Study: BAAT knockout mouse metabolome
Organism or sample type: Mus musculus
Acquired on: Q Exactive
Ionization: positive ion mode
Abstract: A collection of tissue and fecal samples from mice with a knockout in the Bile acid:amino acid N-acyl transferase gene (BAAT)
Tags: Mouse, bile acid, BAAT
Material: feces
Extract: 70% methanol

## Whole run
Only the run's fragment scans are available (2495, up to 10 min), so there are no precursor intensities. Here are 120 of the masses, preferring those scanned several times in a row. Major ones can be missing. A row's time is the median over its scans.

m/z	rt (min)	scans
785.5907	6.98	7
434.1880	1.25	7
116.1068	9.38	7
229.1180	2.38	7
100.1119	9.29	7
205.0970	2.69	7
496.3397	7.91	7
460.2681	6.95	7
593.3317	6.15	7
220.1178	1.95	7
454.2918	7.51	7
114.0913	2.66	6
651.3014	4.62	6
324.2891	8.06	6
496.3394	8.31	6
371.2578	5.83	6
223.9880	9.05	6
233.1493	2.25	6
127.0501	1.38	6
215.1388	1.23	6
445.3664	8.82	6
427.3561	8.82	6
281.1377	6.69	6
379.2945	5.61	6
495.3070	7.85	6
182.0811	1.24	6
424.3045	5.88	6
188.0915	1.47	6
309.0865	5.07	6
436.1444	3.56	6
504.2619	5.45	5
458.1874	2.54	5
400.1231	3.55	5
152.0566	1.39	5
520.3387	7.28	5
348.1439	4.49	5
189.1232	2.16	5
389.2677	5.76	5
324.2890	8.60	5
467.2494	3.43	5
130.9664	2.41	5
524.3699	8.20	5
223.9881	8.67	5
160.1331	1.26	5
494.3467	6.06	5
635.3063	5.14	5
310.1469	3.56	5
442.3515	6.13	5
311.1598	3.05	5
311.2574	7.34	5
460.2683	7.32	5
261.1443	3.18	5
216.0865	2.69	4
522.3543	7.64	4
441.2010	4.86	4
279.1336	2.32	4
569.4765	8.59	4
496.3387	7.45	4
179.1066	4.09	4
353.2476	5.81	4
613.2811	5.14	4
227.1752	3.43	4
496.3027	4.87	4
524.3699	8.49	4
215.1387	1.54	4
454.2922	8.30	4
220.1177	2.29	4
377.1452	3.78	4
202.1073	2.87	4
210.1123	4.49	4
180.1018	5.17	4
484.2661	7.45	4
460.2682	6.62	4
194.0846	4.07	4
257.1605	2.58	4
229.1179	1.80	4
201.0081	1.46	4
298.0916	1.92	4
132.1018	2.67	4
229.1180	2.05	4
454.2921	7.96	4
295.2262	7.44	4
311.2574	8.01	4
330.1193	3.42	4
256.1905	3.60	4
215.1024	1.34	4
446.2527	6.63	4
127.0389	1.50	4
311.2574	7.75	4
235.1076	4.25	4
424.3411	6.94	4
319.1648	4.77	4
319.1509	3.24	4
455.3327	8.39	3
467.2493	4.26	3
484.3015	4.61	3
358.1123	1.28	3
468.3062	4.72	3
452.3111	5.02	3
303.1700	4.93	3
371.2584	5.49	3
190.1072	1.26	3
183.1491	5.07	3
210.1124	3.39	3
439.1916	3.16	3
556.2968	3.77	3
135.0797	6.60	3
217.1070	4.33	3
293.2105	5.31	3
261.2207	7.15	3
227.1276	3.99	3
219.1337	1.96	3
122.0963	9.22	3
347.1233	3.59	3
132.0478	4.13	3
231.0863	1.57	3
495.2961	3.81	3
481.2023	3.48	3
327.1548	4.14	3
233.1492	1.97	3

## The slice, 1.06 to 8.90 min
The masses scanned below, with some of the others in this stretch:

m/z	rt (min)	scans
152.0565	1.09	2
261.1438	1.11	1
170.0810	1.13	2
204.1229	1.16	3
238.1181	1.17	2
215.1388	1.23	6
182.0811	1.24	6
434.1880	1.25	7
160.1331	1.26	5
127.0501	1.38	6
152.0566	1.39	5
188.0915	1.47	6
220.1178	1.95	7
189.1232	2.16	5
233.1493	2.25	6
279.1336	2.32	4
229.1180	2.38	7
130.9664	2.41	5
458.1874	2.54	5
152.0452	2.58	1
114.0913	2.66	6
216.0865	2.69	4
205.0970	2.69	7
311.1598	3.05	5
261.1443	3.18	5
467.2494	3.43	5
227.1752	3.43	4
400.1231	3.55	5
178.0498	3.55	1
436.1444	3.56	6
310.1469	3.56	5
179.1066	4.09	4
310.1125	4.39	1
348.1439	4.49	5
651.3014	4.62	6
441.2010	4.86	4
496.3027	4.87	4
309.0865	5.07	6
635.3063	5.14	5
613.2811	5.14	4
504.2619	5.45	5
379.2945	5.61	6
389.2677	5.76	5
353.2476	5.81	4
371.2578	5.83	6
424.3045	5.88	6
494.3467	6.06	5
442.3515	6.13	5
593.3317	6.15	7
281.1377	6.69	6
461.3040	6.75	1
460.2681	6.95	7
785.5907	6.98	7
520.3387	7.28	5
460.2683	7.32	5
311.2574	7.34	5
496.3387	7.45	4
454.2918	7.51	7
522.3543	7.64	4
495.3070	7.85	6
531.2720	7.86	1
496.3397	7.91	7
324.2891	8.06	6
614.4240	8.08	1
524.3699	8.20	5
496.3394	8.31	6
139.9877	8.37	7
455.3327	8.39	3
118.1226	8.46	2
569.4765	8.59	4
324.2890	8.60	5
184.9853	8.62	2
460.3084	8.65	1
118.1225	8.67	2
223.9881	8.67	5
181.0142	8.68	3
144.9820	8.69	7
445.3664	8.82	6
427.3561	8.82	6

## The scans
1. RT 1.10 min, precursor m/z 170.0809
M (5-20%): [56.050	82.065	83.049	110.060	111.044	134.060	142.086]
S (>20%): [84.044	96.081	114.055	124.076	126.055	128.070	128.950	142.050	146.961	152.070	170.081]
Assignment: The ion is C8H12NO3+. Possibly formed in the source. (p = 1.00).
Annotated peaks: 56.050 C3H6N+; 82.065 C5H8N+ (loss of C3H4O3); 83.049 C5H7O+ (loss of C3H5NO2); 84.044 C4H6NO+ (loss of C4H6O2); 96.081 C6H10N+ (loss of C2H2O3); 110.060 C6H8NO+ (loss of C2H4O2); 111.044 C6H7O2+ (loss of C2H5NO); 114.055 C5H8NO2+ (loss of C3H4O); 124.076 C7H10NO+ (loss of CH2O2); 126.055 C6H8NO2+ (loss of C2H4O); 128.070 C6H10NO2+ (loss of C2H2O); 134.060 C8H8NO+ (loss of 2 H2O); 142.050 C6H8NO3+ (loss of C2H4); 142.086 C7H12NO2+ (loss of CO); 152.070 C8H10NO2+ (loss of H2O); 170.081 C8H12NO3+ (precursor)

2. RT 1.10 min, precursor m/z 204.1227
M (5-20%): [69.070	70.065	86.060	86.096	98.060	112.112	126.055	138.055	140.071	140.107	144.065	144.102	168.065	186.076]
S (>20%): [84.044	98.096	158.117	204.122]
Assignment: The ion is C9H18NO4+. (p = 1.00).
Annotated peaks: 69.070 C5H9+; 70.065 C4H8N+; 84.044 C4H6NO+; 86.060 C4H8NO+; 86.096 C5H12N+; 98.060 C5H8NO+; 98.096 C6H12N+; 112.112 C7H14N+ (loss of C2H4O4); 126.055 C6H8NO2+; 138.055 C7H8NO2+; 140.071 C7H10NO2+; 140.107 C8H14NO+ (loss of CH2O2 + H2O); 144.065 C6H10NO3+ (loss of C3H8O); 144.102 C7H14NO2+ (loss of C2H4O2); 158.117 C8H16NO2+ (loss of CH2O2); 204.122 C9H18NO4+ (precursor)

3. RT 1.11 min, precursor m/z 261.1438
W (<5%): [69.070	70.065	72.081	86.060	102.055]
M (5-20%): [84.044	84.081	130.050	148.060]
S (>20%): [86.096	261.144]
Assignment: [M+H]+, C11H20N2O5, C(N)(CC(C)C)C(=O)NC(CCC(=O)O)C(=O)O, Leu-Glu [level 2] Stereochemistry is not determined.
Annotated peaks: 69.070 C5H9+; 70.065 C4H8N+; 72.081 C4H10N+; 84.044 C4H6NO+; 84.081 C5H10N+; 86.096 C5H12N+; 102.055 C4H8NO2+; 130.050 C5H8NO3+; 148.060 C5H10NO4+; 261.144 C11H21N2O5+ (precursor)

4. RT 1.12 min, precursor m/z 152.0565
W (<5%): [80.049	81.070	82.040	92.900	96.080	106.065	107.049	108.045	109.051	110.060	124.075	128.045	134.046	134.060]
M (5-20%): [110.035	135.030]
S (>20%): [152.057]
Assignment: The ion is C5H6N5O+. (p = 1.00).
Annotated peaks: 82.040 C3H4N3+ (loss of C2H2N2O); 109.051 C4H5N4+ (loss of HNCO); 110.035 C4H4N3O+ (loss of CH2N2); 134.046 C5H4N5+ (loss of H2O); 135.030 C5H3N4O+ (loss of NH3); 152.057 C5H6N5O+ (precursor)

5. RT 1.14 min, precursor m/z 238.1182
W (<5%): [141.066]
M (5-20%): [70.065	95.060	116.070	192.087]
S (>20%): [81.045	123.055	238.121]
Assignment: C11H16N3O3+; most likely C11H15N3O3 as [M+H]+. No structure assigned. (p = 0.99). Class: Carboxylic acids and derivatives.
Annotated peaks: 70.065 C4H8N+; 81.045 C4H5N2+; 95.060 C5H7N2+; 116.070 C5H10NO2+; 123.055 C6H7N2O+; 141.066 C6H9N2O2+ (loss of C5H7NO); 238.121 C11H16N3O3+ (precursor)
Chance of each structure for C11H15N3O3 [M+H]+: O=C(O)C1CCCN1C(=O)CCc1c[nH]cn1 (in silico), p=0.21; none of these, p=0.79

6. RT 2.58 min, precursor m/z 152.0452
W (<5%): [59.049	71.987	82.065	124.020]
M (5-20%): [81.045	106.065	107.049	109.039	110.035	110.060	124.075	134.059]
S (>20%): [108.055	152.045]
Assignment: C6H6N3O2+; most likely C6H5N3O2 as [M+H]+. No structure assigned. (p = 0.81).
Annotated peaks: 81.045 C4H5N2+ (loss of C2HNO2); 108.055 C5H6N3+ (loss of CO2); 109.039 C5H5N2O+ (loss of HNCO); 110.035 C4H4N3O+ (loss of C2H2O); 152.045 C6H6N3O2+ (precursor)

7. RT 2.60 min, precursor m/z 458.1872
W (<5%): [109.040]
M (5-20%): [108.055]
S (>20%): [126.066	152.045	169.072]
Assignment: By mass alone: 169.072 C6H9N4O2+, 152.045 C6H6N3O2+, 126.066 C5H8N3O+, 108.055 C5H6N3+. Formula candidates: C18H28N5O9+, score 0.17. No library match.

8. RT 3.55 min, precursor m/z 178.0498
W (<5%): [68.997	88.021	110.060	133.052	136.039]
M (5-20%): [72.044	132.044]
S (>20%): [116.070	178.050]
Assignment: The ion is C9H8NO3+. Possibly formed in the source.

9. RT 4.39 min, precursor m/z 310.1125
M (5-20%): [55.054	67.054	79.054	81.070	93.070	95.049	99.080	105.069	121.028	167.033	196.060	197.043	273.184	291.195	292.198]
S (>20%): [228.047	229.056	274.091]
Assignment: [M+H]+ of C11H19NO9; a weak lead is N-acetylneuraminate, CC(=O)NC1C(O)CC(O)(C(=O)O)OC1C(O)C(O)CO or something close to it. (p = 0.60).
Annotated peaks: 55.054 C4H7+; 67.054 C5H7+; 79.054 C6H7+; 81.070 C6H9+; 93.070 C7H9+; 95.049 C6H7O+; 99.080 C6H11O+; 105.069 C8H9+; 121.028 C7H5O2+; 167.033 C8H7O4+; 196.060 C9H10NO4+; 197.043 C9H9O5+; 229.056 C6H13O9+ (loss of C5H7N); 274.091 C11H16NO7+ (loss of 2 H2O)
Chance of each structure for C11H19NO9 [M+H]+: N-acetylneuraminate, CC(=O)NC1C(O)CC(O)(C(=O)O)OC1C(O)C(O)CO, p=0.33; CC(=O)NC(C(O)C(O)CO)C1OC(O)(C(=O)O)CC1O, p=0.08; Aceneuramic acid, CC(=O)NC(C(O)CC(=O)C(=O)O)C(O)C(O)C(O)CO, p=0.08; CC(=O)NC1C(O)CC2(OC1C(O)C(O)CO)OC2(O)O, p=0.05; CC(=O)NC1C(C(=O)O)OC(C(O)C(O)CO)C(O)C1O, p=0.05; none of these, p=0.41

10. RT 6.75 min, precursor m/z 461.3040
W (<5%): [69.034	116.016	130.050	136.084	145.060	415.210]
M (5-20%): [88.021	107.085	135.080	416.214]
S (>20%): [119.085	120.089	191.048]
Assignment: By mass alone: 135.080 C9H11O+, 119.085 C9H11+, 107.085 C8H11+. Formula candidates: C23H45N2O5S+, score 0.12. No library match.

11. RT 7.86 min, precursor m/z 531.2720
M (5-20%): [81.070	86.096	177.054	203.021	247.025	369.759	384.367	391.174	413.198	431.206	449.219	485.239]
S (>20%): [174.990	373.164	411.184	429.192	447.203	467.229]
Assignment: By mass alone: 86.096 C5H12N+, 81.070 C6H9+. Formula: undetermined. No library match.

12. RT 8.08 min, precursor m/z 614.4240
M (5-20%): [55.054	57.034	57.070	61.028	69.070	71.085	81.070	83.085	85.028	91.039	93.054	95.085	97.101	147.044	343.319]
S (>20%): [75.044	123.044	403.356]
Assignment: Ion formula probably C33H60NO9+. A better scan would help confirm this. (p = 0.69).
Annotated peaks: 55.054 C4H7+; 57.034 C3H5O+; 57.070 C4H9+; 61.028 C2H5O2+; 69.070 C5H9+; 71.085 C5H11+; 75.044 C3H7O2+; 81.070 C6H9+; 83.085 C6H11+; 85.028 C4H5O2+; 91.039 C3H7O3+; 93.054 C3H9O3+; 95.085 C7H11+; 97.101 C7H13+; 123.044 C7H7O2+; 147.044 C9H7O2+; 343.319 C21H43O3+; 403.356 C27H47O2+

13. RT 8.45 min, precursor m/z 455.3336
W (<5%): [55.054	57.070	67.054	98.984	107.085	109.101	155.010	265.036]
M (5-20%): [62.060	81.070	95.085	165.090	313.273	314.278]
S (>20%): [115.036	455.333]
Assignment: Ion formula probably C24H48NaO6+. A better scan would help confirm this. (p = 0.70).
Annotated peaks: 55.054 C4H7+; 57.070 C4H9+; 67.054 C5H7+; 81.070 C6H9+; 95.085 C7H11+; 107.085 C8H11+; 109.101 C8H13+; 115.036 C3H8NaO3+; 165.090 C10H13O2+; 313.273 C19H37O3+; 455.333 C24H48NaO6+ (precursor)

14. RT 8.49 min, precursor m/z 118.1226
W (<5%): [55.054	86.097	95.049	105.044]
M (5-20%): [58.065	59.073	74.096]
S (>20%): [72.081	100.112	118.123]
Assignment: Tentatively N,N-Diethylethanolamine, CCN(CC)CCO (C6H15NO, [M+H]+). (p = 0.60).
Annotated peaks: 58.065 C3H8N+ (loss of C3H8O); 72.081 C4H10N+ (loss of C2H6O); 74.096 C4H12N+ (loss of C2H4O); 100.112 C6H14N+ (loss of H2O); 118.123 C6H16NO+ (precursor)
Chance of each structure for C6H15NO [M+H]+: N,N-Diethylethanolamine, CCN(CC)CCO, p=0.60; none of these, p=0.40

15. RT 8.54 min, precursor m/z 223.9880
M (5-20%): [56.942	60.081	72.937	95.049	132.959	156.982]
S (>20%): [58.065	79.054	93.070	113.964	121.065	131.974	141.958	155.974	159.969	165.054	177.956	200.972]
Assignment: Reads as inorganic or metal-containing ion. (p = 0.80)

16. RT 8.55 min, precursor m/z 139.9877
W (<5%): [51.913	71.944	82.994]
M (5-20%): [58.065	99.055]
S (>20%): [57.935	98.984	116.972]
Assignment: Reads as inorganic or metal-containing ion. A better scan would help confirm this. (p = 0.78)

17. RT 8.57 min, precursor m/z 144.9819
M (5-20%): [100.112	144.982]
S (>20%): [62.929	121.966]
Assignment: Reads as inorganic or metal-containing ion. (p = 0.80)

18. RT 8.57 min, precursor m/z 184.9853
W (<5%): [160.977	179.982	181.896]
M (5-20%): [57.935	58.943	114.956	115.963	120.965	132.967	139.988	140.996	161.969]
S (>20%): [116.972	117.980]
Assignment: Reads as inorganic or metal-containing ion. (p = 0.80)

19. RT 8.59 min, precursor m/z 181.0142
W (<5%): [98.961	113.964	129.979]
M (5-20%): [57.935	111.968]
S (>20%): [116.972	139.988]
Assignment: Reads as inorganic or metal-containing ion. (p = 0.80)

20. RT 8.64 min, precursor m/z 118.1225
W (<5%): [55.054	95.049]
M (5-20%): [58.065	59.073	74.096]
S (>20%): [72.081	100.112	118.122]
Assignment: [M+H]+ of C6H15NO, probably N,N-Diethylethanolamine, CCN(CC)CCO. (p = 0.89). Class: Organonitrogen compounds.
Annotated peaks: 55.054 C4H7+; 58.065 C3H8N+ (loss of C3H8O); 72.081 C4H10N+ (loss of C2H6O); 74.096 C4H12N+ (loss of C2H4O); 100.112 C6H14N+ (loss of H2O); 118.122 C6H16NO+ (precursor)
Chance of each structure for C6H15NO [M+H]+: N,N-Diethylethanolamine, CCN(CC)CCO, p=0.89; none of these, p=0.11

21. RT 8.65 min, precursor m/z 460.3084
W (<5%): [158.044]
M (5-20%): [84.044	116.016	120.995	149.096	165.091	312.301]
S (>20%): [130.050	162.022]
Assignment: Formula candidates: C24H46NO5S+, score 0.72. The first would be C24H45NO5S as [M+H]+. If C24H46NO5S+: assigned ions: 165.091 C10H13O2+, 162.022 C5H8NO3S+, 158.044 C6H8NO4+, 149.096 C10H13O+, 130.050 C5H8NO3+, 120.995 C3H5O3S+, 116.016 C4H6NOS+, 84.044 C4H6NO+. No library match.

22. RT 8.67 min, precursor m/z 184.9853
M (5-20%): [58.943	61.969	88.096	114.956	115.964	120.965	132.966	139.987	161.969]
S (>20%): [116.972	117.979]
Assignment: Reads as inorganic or metal-containing ion. (p = 0.80)

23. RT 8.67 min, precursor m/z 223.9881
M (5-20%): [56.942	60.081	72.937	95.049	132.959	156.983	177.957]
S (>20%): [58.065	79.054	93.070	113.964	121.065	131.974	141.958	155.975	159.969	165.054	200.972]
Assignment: Reads as inorganic or metal-containing ion. (p = 0.80)

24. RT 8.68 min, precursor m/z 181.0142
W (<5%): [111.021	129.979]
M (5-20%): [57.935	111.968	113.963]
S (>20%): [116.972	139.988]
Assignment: Reads as inorganic or metal-containing ion. (p = 0.80)

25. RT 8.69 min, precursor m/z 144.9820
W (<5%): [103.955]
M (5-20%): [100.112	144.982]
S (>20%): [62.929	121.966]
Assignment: Reads as inorganic or metal-containing ion. (p = 0.80)

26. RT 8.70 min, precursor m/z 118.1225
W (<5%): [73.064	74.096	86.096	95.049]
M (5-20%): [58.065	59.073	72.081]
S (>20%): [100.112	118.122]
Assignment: Tentatively N,N-Diethylethanolamine, CCN(CC)CCO (C6H15NO, [M+H]+). (p = 0.60). Class: Organonitrogen compounds.
Annotated peaks: 58.065 C3H8N+ (loss of C3H8O); 72.081 C4H10N+ (loss of C2H6O); 73.064 C4H9O+ (loss of C2H7N); 74.096 C4H12N+ (loss of C2H4O); 100.112 C6H14N+ (loss of H2O); 118.122 C6H16NO+ (precursor)
Chance of each structure for C6H15NO [M+H]+: N,N-Diethylethanolamine, CCN(CC)CCO, p=0.60; none of these, p=0.40

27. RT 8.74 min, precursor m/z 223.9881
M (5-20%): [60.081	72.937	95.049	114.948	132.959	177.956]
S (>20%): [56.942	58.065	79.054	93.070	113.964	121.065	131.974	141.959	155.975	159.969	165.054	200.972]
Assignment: Reads as inorganic or metal-containing ion. (p = 0.80)

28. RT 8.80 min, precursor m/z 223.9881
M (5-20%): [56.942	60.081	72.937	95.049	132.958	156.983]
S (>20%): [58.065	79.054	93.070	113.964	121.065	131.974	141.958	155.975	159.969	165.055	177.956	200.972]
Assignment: Reads as inorganic or metal-containing ion. (p = 0.80)

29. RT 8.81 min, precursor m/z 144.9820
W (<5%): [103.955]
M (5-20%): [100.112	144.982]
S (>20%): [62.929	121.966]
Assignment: Reads as inorganic or metal-containing ion. (p = 0.80)

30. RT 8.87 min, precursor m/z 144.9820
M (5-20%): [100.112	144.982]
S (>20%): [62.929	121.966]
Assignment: Reads as inorganic or metal-containing ion. (p = 0.80)

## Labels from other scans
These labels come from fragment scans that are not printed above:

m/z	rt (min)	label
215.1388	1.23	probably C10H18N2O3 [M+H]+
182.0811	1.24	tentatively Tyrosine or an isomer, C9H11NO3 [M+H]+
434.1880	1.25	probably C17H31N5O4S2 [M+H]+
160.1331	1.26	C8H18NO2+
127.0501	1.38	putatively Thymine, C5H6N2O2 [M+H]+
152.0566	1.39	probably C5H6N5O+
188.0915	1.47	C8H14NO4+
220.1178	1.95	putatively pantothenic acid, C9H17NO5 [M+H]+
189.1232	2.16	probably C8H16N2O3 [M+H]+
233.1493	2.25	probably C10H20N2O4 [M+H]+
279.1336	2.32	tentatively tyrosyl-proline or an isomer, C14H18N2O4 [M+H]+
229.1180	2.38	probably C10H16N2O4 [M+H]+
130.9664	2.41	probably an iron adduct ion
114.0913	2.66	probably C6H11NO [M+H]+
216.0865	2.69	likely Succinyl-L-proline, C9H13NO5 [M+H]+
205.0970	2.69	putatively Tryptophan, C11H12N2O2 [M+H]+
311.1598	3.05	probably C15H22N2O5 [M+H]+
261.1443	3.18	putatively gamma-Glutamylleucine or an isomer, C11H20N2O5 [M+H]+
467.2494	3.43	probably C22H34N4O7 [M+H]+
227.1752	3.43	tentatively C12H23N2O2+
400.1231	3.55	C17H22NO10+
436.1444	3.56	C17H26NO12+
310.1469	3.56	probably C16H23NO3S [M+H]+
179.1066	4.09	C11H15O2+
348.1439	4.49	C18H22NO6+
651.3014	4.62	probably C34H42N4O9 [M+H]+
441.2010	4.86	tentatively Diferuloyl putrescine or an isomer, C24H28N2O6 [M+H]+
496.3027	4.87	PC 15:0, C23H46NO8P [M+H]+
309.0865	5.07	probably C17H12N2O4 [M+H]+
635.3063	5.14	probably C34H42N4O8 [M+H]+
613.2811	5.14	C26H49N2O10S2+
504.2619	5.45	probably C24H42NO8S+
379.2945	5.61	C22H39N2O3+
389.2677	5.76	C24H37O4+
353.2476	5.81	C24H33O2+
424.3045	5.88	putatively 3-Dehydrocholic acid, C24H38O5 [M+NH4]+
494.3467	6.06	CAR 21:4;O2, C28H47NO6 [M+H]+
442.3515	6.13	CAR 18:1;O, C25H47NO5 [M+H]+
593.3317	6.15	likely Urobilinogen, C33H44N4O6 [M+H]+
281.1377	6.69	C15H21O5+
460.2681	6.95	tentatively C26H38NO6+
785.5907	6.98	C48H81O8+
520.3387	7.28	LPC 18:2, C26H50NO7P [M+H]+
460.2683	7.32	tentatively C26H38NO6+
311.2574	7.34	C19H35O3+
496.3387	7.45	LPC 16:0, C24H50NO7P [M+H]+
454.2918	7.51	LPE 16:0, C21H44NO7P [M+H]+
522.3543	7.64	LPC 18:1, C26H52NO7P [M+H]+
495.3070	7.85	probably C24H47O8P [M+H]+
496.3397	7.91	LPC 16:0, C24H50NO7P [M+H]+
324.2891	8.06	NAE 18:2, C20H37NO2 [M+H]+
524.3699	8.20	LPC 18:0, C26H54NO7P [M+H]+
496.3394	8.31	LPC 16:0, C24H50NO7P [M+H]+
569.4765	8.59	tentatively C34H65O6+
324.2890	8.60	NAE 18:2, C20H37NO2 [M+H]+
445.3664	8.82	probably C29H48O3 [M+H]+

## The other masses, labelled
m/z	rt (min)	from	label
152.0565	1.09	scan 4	C5H6N5O+
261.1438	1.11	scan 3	putatively Leu-Glu or an isomer, C11H20N2O5 [M+H]+
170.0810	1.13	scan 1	C8H12NO3+
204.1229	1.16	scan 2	C9H18NO4+
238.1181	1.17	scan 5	probably C11H15N3O3 [M+H]+
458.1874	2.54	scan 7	unlabelled
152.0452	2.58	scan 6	probably C6H5N3O2 [M+H]+
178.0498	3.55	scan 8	probably C9H8NO3+
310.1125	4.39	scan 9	tentatively N-acetylneuraminate or an isomer, C11H19NO9 [M+H]+
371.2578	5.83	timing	probably [M+H-2H2O]+ of the molecule that gives 424.3045 (putatively 3-Dehydrocholic acid)
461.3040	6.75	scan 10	unlabelled
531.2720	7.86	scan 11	unlabelled
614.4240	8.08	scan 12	tentatively C33H60NO9+
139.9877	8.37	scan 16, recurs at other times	probably an inorganic or metal-containing ion (perhaps background, or a peak's tail)
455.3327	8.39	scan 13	tentatively C24H48NaO6+
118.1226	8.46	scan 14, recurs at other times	tentatively N,N-Diethylethanolamine, C6H15NO [M+H]+, usually a lab contaminant (perhaps background, or a peak's tail)
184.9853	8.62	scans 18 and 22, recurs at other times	probably an inorganic or metal-containing ion (perhaps background, or a peak's tail)
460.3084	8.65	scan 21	unlabelled
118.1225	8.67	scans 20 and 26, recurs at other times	likely N,N-Diethylethanolamine, C6H15NO [M+H]+, usually a lab contaminant (perhaps background, or a peak's tail)
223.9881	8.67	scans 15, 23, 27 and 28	probably an inorganic or metal-containing ion
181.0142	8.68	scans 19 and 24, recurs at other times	probably an inorganic or metal-containing ion (perhaps background, or a peak's tail)
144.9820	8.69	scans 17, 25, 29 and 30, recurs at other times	probably an inorganic or metal-containing ion (perhaps background, or a peak's tail)
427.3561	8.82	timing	probably [M+H-H2O]+ of the molecule that gives 445.3664 (C29H48O3)

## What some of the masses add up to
- At 5.88 min, 2 masses probably come from one molecule, putatively 3-Dehydrocholic acid (C24H38O5): 424.3045 [M+NH4]+ and 371.2578 [M+H-2H2O]+.
- At 8.82 min, 2 masses probably come from one molecule, C29H48O3: 445.3664 [M+H]+ and 427.3561 [M+H-H2O]+.